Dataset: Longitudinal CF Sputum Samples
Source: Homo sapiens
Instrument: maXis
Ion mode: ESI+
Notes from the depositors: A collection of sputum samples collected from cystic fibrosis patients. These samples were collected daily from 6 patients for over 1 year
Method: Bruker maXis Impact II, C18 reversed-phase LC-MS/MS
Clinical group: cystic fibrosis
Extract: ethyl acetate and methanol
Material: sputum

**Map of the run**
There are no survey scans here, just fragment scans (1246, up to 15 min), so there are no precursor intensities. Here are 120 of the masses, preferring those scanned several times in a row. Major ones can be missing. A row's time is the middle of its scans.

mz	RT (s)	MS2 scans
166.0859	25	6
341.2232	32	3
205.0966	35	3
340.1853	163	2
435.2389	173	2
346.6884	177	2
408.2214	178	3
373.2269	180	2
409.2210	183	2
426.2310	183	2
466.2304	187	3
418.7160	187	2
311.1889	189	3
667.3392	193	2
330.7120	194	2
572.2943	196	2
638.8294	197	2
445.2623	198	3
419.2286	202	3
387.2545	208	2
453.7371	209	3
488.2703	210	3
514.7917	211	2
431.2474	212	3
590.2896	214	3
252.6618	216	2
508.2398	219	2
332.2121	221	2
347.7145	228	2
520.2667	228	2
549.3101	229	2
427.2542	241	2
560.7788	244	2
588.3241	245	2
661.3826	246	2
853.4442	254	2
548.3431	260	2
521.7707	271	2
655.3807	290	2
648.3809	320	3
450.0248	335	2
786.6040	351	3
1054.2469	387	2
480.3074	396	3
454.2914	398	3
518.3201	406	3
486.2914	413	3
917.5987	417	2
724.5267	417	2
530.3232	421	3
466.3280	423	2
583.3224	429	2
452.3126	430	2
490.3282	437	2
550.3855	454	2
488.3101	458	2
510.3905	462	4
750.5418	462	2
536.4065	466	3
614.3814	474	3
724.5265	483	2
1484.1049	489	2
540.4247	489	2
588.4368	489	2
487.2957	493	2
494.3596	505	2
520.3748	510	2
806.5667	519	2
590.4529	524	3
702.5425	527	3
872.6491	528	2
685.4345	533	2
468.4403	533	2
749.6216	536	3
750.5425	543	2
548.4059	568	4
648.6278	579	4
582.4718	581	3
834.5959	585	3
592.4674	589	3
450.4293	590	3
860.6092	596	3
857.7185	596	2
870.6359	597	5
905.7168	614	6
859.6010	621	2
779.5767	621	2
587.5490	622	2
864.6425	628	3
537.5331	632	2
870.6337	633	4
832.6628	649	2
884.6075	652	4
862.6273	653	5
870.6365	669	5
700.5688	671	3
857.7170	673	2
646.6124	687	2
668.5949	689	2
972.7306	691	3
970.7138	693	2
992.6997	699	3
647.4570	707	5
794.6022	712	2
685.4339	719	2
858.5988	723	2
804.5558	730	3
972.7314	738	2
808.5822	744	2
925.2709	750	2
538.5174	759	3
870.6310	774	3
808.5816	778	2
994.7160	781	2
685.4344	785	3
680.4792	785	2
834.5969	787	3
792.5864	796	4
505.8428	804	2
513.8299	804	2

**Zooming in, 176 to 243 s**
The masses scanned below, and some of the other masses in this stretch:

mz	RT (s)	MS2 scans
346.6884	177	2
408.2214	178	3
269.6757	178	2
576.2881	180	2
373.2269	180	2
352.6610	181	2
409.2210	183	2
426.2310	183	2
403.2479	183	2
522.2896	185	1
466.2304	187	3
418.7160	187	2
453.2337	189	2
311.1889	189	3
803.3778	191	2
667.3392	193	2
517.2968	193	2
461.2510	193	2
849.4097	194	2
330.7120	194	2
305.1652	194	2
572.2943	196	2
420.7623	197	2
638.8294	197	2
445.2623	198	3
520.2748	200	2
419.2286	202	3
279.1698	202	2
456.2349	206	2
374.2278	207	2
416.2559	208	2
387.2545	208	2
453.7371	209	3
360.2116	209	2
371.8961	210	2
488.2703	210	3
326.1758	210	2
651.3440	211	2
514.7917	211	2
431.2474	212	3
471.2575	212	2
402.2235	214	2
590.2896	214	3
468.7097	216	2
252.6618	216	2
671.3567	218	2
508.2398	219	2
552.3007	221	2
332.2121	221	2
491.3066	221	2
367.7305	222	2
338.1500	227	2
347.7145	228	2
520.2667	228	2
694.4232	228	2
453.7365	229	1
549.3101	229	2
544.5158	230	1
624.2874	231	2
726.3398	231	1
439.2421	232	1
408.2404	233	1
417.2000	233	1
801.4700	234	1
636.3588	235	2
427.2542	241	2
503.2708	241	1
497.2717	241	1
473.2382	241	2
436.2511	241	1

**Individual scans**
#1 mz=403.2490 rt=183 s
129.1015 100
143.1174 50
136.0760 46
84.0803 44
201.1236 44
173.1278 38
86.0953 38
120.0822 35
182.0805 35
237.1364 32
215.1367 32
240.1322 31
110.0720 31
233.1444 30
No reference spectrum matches. No confident formula. Low-mass fragments fit 173.1278 C8H17N2O2+, 143.1174 C7H15N2O+, 129.1015 C6H13N2O+, 84.0803 C5H10N+.

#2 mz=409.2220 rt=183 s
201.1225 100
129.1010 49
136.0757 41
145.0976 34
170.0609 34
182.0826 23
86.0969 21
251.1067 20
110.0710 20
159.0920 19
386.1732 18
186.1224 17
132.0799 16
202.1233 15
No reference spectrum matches. No confident formula. Low-mass fragments fit 136.0757 C8H10NO+, 132.0799 C9H10N+, 110.0710 C5H8N3+.

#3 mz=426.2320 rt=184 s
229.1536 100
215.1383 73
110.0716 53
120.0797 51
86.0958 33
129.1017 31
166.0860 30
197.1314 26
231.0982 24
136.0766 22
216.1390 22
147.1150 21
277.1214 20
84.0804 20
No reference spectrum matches. No confident formula. Low-mass fragments fit 166.0860 C9H12NO2+, 129.1017 C6H13N2O+, 86.0958 C5H12N+, 84.0804 C5H10N+.

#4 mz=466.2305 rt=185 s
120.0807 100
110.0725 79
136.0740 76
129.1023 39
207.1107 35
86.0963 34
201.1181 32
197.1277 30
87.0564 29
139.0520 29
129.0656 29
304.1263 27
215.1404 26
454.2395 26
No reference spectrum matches. No confident formula. Low-mass fragments fit 129.1023 C6H13N2O+, 129.0656 C5H9N2O2+, 120.0807 C8H10N+, 86.0963 C5H12N+.

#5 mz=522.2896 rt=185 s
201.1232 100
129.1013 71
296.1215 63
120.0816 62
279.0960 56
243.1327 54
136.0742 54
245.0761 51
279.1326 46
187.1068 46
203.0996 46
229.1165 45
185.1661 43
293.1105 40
Ion formula probably C23H41N5NaO7+. Another ion of the same compound would help confirm this. Confidence 0.58.
Assigned peaks: 296.1215: C11H19N3NaO5+; 293.1105: C12H18N2NaO5+; 279.1326: C14H19N2O4+; 279.0960: C13H15N2O5+; 245.0761: C9H13N2O6+; 243.1327: C11H19N2O4+; 203.0996: C6H16N2NaO4+; 201.1232: C9H17N2O3+; 187.1068: C8H15N2O3+; 136.0742: C6H8N4+•; 129.1013: C6H13N2O+

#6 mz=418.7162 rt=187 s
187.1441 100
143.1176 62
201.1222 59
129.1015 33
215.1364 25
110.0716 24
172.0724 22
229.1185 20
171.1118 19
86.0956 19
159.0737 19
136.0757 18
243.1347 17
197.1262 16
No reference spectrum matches. No confident formula. Low-mass fragments fit 143.1176 C7H15N2O+, 136.0757 C8H10NO+, 129.1015 C6H13N2O+, 86.0956 C5H12N+.

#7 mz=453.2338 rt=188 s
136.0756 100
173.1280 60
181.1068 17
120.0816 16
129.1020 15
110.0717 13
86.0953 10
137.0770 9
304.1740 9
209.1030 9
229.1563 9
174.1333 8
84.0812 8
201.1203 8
[M+H]+ of C21H32N4O7; a weak lead is CC(C)CC(NC(=O)C(N)CO)C(=O)NC(Cc1ccc(O)cc1)C(=O)NC(C)C(=O)O or something close to it. Confidence 0.52.
Assigned peaks: 304.1740: C14H26NO6+; 209.1030: C9H13N4O2+; 173.1280: C8H17N2O2+; 136.0756: C8H10NO+; 129.1020: C6H13N2O+; 110.0717: C5H8N3+; 86.0953: C5H12N+; 84.0812: C5H10N+
Possible structures for C21H32N4O7 [M+H]+ (probability): 0.16 CC(C)CC(NC(=O)C(N)CO)C(=O)NC(Cc1ccc(O)cc1)C(=O)NC(C)C(=O)O; 0.04 CCC(C)C(NC(=O)C(N)CO)C(=O)NC(Cc1ccc(O)cc1)C(=O)NC(C)C(=O)O (in silico); 0.80 none of these

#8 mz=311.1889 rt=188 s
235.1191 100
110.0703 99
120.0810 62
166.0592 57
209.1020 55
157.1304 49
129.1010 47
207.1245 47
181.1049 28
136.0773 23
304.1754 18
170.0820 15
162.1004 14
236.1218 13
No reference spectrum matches. No confident formula. Low-mass fragments fit 120.0810 C8H10N+, 110.0703 C5H8N3+.

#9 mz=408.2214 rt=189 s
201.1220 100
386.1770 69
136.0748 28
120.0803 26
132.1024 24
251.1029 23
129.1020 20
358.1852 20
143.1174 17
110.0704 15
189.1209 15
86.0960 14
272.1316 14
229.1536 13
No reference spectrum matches. No confident formula. Low-mass fragments fit 143.1174 C7H15N2O+, 129.1020 C6H13N2O+, 120.0803 C8H10N+, 110.0704 C5H8N3+, 86.0960 C5H12N+.

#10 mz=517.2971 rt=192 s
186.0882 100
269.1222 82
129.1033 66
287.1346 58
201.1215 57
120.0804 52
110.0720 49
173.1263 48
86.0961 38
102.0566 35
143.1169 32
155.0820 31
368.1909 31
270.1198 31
Ion formula probably C22H41N6O8+. This scan alone may not settle the call. Confidence 0.64.
Assigned peaks: 368.1909: C16H26N5O5+; 287.1346: C11H19N4O5+; 269.1222: C10H21O8+; 143.1169: C7H15N2O+; 120.0804: C8H10N+; 86.0961: C5H12N+

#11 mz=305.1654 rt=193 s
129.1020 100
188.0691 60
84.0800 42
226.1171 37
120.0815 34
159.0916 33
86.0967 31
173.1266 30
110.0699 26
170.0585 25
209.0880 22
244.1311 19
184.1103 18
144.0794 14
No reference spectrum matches. No confident formula. Low-mass fragments fit 159.0916 C10H11N2+, 129.1020 C6H13N2O+, 86.0967 C5H12N+, 84.0800 C5H10N+.

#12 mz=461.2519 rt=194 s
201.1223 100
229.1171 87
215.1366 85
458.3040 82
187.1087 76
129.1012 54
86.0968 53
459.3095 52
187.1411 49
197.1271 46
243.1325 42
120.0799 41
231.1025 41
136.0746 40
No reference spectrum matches. No confident formula. Low-mass fragments fit 120.0799 C8H10N+, 86.0968 C5H12N+.

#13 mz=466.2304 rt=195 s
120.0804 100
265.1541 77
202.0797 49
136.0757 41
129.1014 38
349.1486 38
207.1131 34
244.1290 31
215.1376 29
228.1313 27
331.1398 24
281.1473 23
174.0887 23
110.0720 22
Ion formula probably C21H32N5O7+. This scan alone may not settle the call. Confidence 0.64.
Assigned peaks: 349.1486: C16H21N4O5+; 331.1398: C16H19N4O4+; 281.1473: C12H19N5O3+•; 265.1541: C14H21N2O3+; 244.1290: C10H18N3O4+; 215.1376: C10H19N2O3+; 136.0757: C8H10NO+; 129.1014: C6H13N2O+; 120.0804: C8H10N+

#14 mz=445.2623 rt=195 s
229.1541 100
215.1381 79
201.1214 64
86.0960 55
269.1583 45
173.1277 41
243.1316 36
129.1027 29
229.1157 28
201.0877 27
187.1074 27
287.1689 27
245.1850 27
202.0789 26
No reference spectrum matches. No confident formula. Low-mass fragments fit 173.1277 C8H17N2O2+, 86.0960 C5H12N+.

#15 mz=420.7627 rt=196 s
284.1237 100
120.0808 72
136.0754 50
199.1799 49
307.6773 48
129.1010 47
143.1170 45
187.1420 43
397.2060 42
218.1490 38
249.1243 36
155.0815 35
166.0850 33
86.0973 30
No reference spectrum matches. No confident formula. Low-mass fragments fit 155.0815 C7H11N2O2+, 136.0754 C8H10NO+, 120.0808 C8H10N+.

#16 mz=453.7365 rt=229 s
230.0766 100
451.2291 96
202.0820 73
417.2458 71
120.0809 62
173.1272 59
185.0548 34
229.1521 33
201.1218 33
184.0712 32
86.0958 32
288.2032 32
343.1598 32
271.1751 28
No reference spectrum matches. No confident formula. Low-mass fragments fit 120.0809 C8H10N+, 86.0958 C5H12N+.

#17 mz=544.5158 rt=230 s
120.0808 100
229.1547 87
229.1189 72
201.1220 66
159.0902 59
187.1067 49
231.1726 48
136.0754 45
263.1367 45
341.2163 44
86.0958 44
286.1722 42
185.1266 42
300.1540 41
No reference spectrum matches. No confident formula. Low-mass fragments fit 136.0754 C8H10NO+, 120.0808 C8H10N+, 86.0958 C5H12N+.

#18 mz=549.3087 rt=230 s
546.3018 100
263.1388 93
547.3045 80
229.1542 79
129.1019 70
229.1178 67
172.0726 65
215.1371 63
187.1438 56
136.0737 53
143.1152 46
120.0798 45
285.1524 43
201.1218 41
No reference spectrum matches. No confident formula. Low-mass fragments fit 129.1019 C6H13N2O+, 120.0798 C8H10N+.

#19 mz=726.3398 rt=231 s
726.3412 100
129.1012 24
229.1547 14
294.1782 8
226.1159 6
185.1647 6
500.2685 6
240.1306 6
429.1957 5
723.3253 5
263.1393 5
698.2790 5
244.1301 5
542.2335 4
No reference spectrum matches. No confident formula.

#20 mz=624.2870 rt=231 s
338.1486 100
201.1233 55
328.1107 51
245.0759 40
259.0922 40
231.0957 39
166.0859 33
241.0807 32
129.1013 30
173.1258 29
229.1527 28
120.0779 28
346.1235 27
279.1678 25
C28H42N5O11+; most likely C28H41N5O11 as [M+H]+. No structure assigned. This scan alone may not settle the call. Confidence 0.89.
Assigned peaks: 346.1235: C13H20N3O8+; 338.1486: C19H20N3O3+; 328.1107: C25H14N+; 259.0922: C10H15N2O6+; 245.0759: C9H13N2O6+; 241.0807: C10H13N2O5+; 231.0957: C7H13N5O4+•; 201.1233: C9H17N2O3+; 166.0859: C9H12NO2+; 129.1013: C6H13N2O+

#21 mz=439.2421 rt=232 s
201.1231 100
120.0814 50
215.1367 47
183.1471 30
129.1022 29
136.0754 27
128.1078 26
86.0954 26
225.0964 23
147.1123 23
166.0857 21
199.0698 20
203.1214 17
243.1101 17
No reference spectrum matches. No confident formula. Low-mass fragments fit 147.1123 C6H15N2O2+, 136.0754 C8H10NO+, 129.1022 C6H13N2O+.

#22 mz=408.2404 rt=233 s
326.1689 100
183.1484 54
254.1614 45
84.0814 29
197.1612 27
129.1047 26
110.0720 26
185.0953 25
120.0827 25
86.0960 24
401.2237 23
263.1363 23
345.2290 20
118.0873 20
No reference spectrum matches. No confident formula. Low-mass fragments fit 86.0960 C5H12N+.

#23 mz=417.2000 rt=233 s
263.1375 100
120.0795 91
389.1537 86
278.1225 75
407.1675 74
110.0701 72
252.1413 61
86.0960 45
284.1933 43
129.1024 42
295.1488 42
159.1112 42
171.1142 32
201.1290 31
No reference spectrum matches. No confident formula. Low-mass fragments fit 129.1024 C6H13N2O+, 86.0960 C5H12N+.

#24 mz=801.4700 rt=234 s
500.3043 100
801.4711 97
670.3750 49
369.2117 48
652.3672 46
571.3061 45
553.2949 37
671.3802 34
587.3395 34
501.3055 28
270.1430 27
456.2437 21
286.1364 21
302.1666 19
Ion formula probably C36H65N8O12+. Confidence 0.56.
Assigned peaks: 801.4711: C36H65N8O12+ (precursor); 671.3802: C30H53N7O10+•; 571.3061: C25H43N6O9+; 302.1666: C8H24N5O7+; 270.1430: C12H20N3O4+

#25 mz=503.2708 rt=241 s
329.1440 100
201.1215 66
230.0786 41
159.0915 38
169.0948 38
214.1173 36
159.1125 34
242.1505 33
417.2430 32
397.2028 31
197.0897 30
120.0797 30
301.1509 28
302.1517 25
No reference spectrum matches. No confident formula. Low-mass fragments fit 159.1125 C7H15N2O2+, 159.0915 C10H11N2+, 120.0797 C8H10N+.

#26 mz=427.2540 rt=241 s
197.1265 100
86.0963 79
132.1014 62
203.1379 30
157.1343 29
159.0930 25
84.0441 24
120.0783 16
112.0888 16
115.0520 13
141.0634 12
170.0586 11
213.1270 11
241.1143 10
C20H35N4O6+; most likely C20H34N4O6 as [M+H]+. No structure assigned. Confidence 0.88.
Assigned peaks: 241.1143: C6H17N4O6+; 213.1270: C15H17O+; 203.1379: C9H19N2O3+; 170.0586: C11H8NO+; 132.1014: C6H14NO2+; 86.0963: C5H12N+; 84.0441: C4H6NO+

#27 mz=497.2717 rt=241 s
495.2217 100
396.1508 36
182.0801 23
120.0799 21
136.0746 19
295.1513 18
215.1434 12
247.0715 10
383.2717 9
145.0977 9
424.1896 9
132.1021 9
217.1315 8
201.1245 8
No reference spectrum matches. No confident formula. Low-mass fragments fit 120.0799 C8H10N+.

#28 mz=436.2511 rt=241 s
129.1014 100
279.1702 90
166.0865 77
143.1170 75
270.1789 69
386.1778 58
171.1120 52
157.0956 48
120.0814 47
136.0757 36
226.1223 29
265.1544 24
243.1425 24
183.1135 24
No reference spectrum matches. No confident formula. Low-mass fragments fit 171.1120 C8H15N2O2+, 136.0757 C8H10NO+.

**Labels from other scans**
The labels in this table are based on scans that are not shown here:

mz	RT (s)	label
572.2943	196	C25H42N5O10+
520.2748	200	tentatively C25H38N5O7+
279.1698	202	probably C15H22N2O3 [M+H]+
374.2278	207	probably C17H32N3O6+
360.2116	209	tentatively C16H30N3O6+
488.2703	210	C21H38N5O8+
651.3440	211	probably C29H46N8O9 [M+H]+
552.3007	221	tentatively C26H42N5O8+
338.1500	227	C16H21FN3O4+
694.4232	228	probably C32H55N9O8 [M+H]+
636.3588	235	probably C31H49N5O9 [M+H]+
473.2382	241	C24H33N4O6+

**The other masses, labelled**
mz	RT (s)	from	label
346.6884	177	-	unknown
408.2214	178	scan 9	unknown
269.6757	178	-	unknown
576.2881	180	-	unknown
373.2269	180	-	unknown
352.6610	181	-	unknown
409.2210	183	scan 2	unknown
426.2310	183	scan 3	unknown
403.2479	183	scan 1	unknown
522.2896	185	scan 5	tentatively C23H41N5NaO7+
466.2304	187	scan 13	tentatively C21H32N5O7+
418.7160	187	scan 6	unknown
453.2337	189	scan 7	tentatively CC(C)CC(NC(=O)C(N)CO)C(=O)NC(Cc1ccc(O)cc1)C(=O)NC(C)C(=O)O or an isomer, C21H32N4O7 [M+H]+
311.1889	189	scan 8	unknown
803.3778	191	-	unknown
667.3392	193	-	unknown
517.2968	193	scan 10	tentatively C22H41N6O8+
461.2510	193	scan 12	unknown
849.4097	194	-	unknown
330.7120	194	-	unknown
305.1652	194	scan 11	unknown
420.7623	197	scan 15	unknown
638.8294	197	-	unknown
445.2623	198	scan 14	unknown
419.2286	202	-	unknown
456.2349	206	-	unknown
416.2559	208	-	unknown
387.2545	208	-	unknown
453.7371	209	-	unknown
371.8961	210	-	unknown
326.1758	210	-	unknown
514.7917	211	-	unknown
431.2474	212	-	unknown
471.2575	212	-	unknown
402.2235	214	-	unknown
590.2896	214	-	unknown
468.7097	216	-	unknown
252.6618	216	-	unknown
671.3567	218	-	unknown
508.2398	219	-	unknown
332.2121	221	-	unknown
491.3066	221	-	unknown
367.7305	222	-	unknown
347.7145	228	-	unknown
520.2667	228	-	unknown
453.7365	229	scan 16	unknown
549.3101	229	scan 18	unknown
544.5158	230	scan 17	unknown
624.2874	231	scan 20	probably C28H41N5O11 [M+H]+
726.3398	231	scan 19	unknown
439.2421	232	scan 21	unknown
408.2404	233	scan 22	unknown
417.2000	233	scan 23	unknown
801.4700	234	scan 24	tentatively C36H65N8O12+
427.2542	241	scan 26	probably C20H34N4O6 [M+H]+
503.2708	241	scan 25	unknown
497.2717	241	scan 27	unknown
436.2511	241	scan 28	unknown